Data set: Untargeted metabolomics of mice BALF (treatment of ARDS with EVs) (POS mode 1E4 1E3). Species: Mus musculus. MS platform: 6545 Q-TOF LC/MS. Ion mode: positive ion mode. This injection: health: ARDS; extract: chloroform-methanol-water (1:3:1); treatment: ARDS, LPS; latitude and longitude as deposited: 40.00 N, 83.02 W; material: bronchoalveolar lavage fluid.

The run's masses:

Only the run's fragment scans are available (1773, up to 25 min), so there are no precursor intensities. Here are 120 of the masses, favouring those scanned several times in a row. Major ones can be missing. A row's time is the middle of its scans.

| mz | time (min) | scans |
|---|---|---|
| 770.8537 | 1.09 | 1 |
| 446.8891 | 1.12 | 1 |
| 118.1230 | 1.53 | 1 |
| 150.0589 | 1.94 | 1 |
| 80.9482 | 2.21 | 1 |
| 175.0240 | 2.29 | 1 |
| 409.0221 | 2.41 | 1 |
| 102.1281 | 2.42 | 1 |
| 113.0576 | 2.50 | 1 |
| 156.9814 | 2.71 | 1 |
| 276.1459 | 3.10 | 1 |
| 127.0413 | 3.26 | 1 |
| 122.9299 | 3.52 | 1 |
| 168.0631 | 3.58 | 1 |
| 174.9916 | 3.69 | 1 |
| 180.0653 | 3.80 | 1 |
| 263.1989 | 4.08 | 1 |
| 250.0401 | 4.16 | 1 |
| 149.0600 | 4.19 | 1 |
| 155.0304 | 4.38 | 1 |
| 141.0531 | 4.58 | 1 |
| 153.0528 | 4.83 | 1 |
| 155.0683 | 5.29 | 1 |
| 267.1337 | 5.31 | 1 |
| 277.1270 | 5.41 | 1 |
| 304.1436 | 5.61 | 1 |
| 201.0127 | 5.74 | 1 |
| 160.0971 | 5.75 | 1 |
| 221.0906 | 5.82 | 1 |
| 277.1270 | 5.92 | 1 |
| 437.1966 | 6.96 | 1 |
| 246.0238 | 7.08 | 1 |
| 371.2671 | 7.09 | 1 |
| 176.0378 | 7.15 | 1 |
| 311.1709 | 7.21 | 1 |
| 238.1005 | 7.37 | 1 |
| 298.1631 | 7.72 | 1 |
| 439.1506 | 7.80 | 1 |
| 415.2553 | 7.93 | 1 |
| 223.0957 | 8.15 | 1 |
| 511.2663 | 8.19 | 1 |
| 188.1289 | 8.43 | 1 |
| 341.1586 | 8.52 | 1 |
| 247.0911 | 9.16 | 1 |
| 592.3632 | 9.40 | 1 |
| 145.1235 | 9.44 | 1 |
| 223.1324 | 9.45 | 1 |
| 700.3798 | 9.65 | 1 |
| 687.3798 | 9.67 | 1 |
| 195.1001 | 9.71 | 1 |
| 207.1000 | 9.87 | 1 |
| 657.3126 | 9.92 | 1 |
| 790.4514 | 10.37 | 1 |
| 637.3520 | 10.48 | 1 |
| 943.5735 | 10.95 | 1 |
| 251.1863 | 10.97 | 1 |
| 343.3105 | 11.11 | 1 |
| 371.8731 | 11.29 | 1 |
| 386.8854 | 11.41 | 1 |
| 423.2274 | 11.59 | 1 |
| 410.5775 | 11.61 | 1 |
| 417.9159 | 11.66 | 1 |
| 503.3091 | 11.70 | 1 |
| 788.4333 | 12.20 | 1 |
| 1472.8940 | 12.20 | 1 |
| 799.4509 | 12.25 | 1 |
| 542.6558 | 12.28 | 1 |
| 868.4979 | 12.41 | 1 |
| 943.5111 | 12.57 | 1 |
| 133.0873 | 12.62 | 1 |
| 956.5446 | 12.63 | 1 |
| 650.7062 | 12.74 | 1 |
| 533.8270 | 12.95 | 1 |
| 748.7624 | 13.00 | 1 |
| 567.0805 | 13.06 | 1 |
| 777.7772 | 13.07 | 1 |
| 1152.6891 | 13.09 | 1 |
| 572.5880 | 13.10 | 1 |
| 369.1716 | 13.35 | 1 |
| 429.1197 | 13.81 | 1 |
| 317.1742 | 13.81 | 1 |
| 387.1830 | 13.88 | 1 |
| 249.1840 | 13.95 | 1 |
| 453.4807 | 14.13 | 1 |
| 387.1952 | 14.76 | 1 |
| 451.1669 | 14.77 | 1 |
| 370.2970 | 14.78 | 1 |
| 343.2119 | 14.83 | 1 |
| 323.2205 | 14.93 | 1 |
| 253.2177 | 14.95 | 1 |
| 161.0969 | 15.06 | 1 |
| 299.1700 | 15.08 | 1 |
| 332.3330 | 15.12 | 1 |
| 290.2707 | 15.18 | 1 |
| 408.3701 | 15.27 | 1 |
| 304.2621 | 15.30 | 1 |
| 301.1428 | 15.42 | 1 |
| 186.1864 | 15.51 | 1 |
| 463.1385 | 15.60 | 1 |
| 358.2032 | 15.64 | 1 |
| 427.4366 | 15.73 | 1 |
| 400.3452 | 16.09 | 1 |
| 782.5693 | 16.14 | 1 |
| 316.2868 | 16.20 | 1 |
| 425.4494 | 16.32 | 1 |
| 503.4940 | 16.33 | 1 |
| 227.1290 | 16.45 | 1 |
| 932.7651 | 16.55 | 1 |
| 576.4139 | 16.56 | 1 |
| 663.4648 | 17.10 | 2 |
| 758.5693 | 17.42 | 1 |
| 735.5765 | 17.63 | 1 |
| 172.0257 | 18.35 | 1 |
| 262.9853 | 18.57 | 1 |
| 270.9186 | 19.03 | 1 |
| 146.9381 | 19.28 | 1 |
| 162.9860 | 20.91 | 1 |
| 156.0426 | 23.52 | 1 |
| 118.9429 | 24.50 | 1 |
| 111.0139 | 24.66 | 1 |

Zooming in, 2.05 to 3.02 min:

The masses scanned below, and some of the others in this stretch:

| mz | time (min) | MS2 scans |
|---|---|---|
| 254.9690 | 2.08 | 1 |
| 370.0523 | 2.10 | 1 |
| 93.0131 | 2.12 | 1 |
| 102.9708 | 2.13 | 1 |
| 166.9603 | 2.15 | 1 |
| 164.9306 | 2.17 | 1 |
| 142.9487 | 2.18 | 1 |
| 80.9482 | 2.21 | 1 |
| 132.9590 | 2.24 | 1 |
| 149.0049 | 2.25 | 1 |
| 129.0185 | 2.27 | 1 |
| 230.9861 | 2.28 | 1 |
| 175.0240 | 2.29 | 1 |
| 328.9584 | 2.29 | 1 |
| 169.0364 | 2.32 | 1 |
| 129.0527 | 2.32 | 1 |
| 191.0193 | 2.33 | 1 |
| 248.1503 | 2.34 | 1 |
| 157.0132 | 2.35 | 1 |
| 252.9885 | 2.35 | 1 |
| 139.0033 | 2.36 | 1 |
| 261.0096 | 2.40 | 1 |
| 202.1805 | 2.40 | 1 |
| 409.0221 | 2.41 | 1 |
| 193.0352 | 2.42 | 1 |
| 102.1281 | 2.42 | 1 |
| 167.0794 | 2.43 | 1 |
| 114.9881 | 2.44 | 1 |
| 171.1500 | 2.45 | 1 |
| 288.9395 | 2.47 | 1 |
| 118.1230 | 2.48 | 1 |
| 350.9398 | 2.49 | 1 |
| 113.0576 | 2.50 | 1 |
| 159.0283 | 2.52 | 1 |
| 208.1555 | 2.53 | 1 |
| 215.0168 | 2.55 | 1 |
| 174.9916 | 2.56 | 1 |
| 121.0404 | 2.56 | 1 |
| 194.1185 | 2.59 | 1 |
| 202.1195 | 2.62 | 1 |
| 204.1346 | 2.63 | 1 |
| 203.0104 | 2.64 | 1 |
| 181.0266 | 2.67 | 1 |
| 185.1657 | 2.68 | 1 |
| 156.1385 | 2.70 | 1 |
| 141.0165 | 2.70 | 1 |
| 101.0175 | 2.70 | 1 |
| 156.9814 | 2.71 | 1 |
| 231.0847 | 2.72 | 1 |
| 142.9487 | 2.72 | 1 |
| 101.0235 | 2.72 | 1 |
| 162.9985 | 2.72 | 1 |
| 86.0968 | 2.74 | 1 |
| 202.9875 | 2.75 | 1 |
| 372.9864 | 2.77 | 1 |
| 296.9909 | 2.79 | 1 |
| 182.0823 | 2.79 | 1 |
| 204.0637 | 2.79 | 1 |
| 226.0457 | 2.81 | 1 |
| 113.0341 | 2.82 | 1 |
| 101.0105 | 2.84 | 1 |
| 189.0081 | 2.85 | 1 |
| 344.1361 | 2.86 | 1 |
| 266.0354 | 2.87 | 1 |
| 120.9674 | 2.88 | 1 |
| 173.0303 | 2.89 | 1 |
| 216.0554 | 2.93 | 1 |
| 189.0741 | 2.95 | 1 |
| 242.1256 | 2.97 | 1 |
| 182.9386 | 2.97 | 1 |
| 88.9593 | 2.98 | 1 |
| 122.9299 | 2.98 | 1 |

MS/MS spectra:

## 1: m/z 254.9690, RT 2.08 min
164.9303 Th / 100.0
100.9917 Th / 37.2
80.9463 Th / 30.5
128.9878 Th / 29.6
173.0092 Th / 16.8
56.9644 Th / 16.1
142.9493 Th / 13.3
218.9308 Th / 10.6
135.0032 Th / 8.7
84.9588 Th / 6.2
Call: Likely inorganic or metal-containing ion.

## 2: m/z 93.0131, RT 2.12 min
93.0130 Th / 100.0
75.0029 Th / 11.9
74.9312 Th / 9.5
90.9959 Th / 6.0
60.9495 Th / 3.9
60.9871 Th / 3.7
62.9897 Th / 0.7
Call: Likely inorganic or metal-containing ion. This scan alone may not settle the call.

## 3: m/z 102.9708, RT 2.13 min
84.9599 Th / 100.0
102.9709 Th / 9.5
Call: Likely inorganic or metal-containing ion.

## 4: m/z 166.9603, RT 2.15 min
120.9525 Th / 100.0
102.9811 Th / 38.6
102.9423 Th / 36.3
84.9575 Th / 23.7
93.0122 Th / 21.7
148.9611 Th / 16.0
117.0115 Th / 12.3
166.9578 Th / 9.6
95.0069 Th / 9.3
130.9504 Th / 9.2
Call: Likely inorganic or metal-containing ion.

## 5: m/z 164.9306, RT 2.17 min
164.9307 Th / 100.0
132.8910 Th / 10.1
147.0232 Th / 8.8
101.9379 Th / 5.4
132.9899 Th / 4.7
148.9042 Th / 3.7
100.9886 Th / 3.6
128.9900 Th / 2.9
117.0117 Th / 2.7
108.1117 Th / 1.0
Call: Likely inorganic or metal-containing ion. This scan alone may not settle the call.

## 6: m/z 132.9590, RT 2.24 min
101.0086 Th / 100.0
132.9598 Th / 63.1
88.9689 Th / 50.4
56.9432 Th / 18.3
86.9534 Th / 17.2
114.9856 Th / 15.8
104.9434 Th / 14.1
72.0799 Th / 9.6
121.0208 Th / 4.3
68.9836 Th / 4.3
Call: Likely inorganic or metal-containing ion. This scan alone may not settle the call.

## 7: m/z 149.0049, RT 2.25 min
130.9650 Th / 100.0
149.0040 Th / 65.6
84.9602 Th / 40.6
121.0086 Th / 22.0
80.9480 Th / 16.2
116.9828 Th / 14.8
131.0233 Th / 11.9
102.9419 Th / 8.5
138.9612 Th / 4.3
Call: Likely inorganic or metal-containing ion.

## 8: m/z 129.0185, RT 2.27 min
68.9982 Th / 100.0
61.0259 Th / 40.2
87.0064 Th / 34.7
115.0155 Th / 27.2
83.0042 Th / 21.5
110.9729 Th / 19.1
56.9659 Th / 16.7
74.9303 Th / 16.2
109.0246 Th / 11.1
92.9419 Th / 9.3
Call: Ion formula probably C5H5O4+. This scan alone may not settle the call. Much of the strong signal is not assigned to this ion.

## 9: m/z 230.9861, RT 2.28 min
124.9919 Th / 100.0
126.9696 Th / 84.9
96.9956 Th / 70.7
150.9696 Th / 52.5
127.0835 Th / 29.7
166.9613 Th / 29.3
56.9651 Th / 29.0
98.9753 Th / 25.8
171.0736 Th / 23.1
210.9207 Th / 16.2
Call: Likely inorganic or metal-containing ion. This scan alone may not settle the call.

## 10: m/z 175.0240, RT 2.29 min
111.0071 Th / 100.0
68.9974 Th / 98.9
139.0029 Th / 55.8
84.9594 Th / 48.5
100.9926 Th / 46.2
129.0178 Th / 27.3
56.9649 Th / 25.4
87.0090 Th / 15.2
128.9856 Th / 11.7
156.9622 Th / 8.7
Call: Ion formula probably C6H7O6+. This scan alone may not settle the call.

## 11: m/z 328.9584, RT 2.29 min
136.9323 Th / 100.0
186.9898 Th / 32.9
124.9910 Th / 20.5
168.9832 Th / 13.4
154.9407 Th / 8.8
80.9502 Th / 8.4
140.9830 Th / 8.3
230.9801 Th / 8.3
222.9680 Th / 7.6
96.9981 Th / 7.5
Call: Likely inorganic or metal-containing ion.

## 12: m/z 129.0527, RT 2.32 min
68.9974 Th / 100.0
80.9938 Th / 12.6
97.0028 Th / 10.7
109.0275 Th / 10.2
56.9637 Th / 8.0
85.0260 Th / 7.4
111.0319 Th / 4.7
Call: Ion formula probably C4H10NaO3+. This ion alone may not settle the call.

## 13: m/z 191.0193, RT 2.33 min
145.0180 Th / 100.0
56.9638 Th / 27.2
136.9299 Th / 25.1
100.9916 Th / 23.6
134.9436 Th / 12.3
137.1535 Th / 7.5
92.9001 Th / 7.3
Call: Ion formula probably C6H7O7+. This scan alone may not settle the call. Much of the strong signal is not assigned to this ion.

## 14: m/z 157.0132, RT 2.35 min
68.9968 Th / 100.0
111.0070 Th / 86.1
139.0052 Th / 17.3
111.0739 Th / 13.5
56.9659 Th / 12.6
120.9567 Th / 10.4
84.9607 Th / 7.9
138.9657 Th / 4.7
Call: The ion is C6H5O5+. This scan alone may not settle the call.

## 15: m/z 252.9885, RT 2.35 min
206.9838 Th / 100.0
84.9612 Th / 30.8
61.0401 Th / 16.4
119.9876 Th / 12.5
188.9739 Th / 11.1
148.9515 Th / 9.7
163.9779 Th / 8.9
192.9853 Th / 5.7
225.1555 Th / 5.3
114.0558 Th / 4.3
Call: Likely inorganic or metal-containing ion.

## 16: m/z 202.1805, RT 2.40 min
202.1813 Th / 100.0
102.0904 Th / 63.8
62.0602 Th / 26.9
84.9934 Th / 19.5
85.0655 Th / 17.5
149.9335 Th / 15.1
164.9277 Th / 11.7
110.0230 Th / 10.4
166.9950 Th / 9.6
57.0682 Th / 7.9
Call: Ion formula probably C11H24NO2+.

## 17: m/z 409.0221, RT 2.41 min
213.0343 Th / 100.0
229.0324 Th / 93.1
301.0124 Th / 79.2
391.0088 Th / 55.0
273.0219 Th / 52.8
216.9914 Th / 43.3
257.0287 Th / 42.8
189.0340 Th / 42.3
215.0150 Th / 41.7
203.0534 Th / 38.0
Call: Probably not a sample metabolite as such: iron adduct ion, FeC16H17O9+. This scan alone may not settle the call.

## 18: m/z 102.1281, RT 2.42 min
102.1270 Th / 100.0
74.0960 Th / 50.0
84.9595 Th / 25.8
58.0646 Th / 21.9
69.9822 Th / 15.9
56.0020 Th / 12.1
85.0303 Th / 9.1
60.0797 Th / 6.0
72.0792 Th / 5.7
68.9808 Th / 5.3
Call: The ion is C6H16N+. This scan alone may not settle the call.

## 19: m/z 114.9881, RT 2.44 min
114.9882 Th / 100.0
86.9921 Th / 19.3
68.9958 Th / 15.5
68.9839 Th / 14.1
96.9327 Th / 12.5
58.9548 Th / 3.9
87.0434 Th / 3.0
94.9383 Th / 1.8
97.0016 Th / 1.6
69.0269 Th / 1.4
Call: Likely inorganic or metal-containing ion. This scan alone may not settle the call.

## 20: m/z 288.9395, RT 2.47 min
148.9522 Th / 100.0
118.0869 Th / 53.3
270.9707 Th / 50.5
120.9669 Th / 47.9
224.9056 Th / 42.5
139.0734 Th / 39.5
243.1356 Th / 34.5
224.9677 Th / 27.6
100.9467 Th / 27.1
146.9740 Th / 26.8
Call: Likely inorganic or metal-containing ion.

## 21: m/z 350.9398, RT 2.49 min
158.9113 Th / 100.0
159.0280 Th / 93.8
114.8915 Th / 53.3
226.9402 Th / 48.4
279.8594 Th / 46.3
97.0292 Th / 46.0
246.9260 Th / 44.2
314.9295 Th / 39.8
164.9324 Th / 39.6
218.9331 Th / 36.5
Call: Ion formula probably C10H5ClN4NaO3S2+.

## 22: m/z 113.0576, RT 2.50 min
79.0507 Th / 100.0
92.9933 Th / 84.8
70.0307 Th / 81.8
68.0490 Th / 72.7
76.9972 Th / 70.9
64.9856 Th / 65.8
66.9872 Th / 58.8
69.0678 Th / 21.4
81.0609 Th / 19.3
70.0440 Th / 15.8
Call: Mass differences fit CO2 to 69.0678.

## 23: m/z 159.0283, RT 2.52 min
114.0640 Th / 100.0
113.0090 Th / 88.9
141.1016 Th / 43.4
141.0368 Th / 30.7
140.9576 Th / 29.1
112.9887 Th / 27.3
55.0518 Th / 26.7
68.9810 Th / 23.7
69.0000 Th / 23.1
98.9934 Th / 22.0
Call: Ion formula probably C5H4N4NaO+. This ion alone may not settle the call. Much of the strong signal is not assigned to this ion.

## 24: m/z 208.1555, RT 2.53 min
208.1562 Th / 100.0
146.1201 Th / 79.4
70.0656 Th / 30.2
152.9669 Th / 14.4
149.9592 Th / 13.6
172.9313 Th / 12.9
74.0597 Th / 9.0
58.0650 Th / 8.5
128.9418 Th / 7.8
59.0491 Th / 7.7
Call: The ion is C9H22NO4+. This scan alone may not settle the call.

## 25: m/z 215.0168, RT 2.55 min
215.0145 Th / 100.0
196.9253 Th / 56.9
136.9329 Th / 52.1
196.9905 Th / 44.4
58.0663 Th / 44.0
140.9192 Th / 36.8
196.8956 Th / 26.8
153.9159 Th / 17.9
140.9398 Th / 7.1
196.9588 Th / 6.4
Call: Likely inorganic or metal-containing ion.

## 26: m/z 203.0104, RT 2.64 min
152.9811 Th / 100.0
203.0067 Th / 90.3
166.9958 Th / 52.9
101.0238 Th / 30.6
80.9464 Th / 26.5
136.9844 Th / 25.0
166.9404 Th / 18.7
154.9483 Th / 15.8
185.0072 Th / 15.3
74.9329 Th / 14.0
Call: Likely inorganic or metal-containing ion.

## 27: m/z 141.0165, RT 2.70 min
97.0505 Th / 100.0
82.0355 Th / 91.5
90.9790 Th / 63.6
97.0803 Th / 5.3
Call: Ion formula probably C4H6NaO4+. Much of the strong signal is not assigned to this ion.

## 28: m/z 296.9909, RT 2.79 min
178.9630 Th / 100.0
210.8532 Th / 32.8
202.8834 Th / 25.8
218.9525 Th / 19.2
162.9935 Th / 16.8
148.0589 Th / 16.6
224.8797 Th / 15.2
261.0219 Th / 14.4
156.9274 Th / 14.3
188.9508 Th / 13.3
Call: Likely inorganic or metal-containing ion.

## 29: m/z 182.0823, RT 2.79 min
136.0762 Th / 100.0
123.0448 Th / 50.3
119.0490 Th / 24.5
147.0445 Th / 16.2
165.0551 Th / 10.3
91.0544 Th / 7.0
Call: Neutral formula C9H11NO3 ([M+H]+); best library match Tyrosine, SMILES NC(Cc1ccc(O)cc1)C(=O)O. Stereochemistry is not determined. Class: Carboxylic acids and derivatives.
Assigned peaks:
- 91.0544 C7H7+ (loss of C2H5NO3)
- 119.0490 C8H7O+ (loss of CH5NO2)
- 123.0448 C7H7O2+ (loss of C2H5NO)
- 136.0762 C8H10NO+ (loss of CH2O2)
- 147.0445 C9H7O2+ (loss of H2O + NH3)
- 165.0551 C9H9O3+ (loss of NH3)

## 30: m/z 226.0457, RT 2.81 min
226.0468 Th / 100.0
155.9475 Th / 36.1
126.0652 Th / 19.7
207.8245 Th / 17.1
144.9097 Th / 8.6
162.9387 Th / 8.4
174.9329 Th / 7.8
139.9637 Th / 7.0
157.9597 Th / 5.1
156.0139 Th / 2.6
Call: Elutes with scan 29, and the two masses fit one molecule, C9H11NO3, as [M+H]+ there and [M+2Na-H]+ here. Going by this scan only: Likely inorganic or metal-containing ion.

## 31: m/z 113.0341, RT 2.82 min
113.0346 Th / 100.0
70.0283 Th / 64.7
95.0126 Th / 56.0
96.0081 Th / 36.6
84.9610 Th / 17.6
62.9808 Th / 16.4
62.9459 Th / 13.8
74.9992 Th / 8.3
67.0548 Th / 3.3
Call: Mass differences fit NH3 to 96.0081, HNCO to 70.0283.

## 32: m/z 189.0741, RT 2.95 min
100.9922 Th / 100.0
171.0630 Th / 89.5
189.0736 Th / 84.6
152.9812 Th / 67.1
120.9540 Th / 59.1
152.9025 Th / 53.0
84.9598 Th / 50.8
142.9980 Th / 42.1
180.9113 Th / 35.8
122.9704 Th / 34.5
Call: Mass differences fit H2O to 171.0630.

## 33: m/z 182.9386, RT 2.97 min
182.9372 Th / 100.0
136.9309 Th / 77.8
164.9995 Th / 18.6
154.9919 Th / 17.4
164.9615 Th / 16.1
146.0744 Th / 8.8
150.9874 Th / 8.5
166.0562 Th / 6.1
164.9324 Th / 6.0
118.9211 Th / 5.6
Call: Likely inorganic or metal-containing ion. This scan alone may not settle the call.

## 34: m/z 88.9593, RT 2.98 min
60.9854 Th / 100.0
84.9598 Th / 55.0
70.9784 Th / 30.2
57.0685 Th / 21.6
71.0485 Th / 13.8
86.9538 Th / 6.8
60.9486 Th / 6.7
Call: Likely inorganic or metal-containing ion.

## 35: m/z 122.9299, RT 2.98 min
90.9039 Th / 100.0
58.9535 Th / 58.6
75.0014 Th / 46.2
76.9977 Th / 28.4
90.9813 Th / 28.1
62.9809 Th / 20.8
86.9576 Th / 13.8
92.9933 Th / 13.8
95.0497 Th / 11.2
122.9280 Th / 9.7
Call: Likely inorganic or metal-containing ion.

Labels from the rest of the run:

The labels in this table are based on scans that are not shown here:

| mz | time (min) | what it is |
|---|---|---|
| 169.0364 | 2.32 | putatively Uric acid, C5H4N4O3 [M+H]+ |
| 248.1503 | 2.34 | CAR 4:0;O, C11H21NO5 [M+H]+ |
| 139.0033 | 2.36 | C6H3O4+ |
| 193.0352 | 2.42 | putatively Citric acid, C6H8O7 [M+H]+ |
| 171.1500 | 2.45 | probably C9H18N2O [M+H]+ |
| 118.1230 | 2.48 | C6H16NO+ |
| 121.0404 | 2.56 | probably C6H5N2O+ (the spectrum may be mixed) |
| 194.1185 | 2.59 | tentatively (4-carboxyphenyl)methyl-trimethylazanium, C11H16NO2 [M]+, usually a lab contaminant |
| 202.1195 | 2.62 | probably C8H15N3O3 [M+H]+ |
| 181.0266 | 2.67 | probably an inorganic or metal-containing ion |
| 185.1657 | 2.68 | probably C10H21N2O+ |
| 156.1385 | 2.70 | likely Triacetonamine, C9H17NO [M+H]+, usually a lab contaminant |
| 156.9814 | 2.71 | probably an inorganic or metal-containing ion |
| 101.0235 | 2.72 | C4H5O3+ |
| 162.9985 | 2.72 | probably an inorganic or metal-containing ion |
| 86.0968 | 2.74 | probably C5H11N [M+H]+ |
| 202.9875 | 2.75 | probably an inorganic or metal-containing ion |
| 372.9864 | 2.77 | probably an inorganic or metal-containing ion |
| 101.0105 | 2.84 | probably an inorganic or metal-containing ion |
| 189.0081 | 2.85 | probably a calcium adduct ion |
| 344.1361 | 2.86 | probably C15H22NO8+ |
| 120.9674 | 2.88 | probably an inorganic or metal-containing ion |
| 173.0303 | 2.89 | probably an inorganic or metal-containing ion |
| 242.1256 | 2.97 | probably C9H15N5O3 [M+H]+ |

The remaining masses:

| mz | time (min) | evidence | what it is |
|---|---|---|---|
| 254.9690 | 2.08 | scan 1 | probably an inorganic or metal-containing ion |
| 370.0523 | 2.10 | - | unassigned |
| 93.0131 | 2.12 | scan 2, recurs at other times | probably an inorganic or metal-containing ion (perhaps background, or a peak's tail) |
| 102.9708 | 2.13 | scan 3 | probably an inorganic or metal-containing ion |
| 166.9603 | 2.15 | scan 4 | probably an inorganic or metal-containing ion |
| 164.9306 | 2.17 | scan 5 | probably an inorganic or metal-containing ion |
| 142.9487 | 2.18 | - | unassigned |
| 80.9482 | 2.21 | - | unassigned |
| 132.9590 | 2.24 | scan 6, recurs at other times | probably an inorganic or metal-containing ion (perhaps background, or a peak's tail) |
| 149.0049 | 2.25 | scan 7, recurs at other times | probably an inorganic or metal-containing ion (perhaps background, or a peak's tail) |
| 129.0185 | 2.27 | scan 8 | tentatively C5H5O4+ (the spectrum may be mixed) |
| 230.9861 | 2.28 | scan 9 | probably an inorganic or metal-containing ion |
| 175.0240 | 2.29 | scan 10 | tentatively C6H7O6+ |
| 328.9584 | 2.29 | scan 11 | probably an inorganic or metal-containing ion |
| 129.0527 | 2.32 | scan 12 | tentatively C4H10NaO3+ |
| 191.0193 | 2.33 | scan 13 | tentatively C6H7O7+ (the spectrum may be mixed) |
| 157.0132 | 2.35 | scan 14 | probably C6H5O5+ |
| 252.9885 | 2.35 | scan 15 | probably an inorganic or metal-containing ion |
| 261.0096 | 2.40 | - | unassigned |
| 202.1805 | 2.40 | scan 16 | tentatively C11H24NO2+ |
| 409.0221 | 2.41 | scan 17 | probably an iron adduct ion |
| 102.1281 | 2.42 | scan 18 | probably C6H16N+ |
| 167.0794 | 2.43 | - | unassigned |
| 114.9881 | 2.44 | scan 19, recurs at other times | probably an inorganic or metal-containing ion (perhaps background, or a peak's tail) |
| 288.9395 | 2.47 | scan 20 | probably an inorganic or metal-containing ion |
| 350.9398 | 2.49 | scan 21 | tentatively C10H5ClN4NaO3S2+ |
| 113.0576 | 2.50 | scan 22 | unassigned |
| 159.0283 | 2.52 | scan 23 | tentatively C5H4N4NaO+ (the spectrum may be mixed) |
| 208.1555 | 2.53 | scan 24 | probably C9H22NO4+ |
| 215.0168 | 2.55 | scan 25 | probably an inorganic or metal-containing ion |
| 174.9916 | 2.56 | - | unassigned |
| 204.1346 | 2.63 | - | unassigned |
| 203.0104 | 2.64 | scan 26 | probably an inorganic or metal-containing ion |
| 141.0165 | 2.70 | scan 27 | tentatively C4H6NaO4+ (the spectrum may be mixed) |
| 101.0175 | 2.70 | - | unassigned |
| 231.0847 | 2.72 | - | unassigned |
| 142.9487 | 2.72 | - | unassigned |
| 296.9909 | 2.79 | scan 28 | probably an inorganic or metal-containing ion |
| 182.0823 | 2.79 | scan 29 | putatively Tyrosine, C9H11NO3 [M+H]+ |
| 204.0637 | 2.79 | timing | probably [M+Na]+ of the molecule that gives 182.0823 (putatively Tyrosine) |
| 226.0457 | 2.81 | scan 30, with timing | probably [M+2Na-H]+ of the molecule that gives 182.0823 (putatively Tyrosine) |
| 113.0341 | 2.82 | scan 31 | unassigned |
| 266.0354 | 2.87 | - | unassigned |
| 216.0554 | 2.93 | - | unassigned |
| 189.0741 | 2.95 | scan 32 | unassigned |
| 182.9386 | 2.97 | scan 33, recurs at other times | probably an inorganic or metal-containing ion (perhaps background, or a peak's tail) |
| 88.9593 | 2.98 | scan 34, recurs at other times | probably an inorganic or metal-containing ion (perhaps background, or a peak's tail) |
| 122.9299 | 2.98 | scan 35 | probably an inorganic or metal-containing ion |

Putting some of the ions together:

- At 2.79 min, 3 masses probably come from one molecule, putatively Tyrosine (C9H11NO3): 182.0823 [M+H]+, 204.0637 [M+Na]+ and 226.0457 [M+2Na-H]+.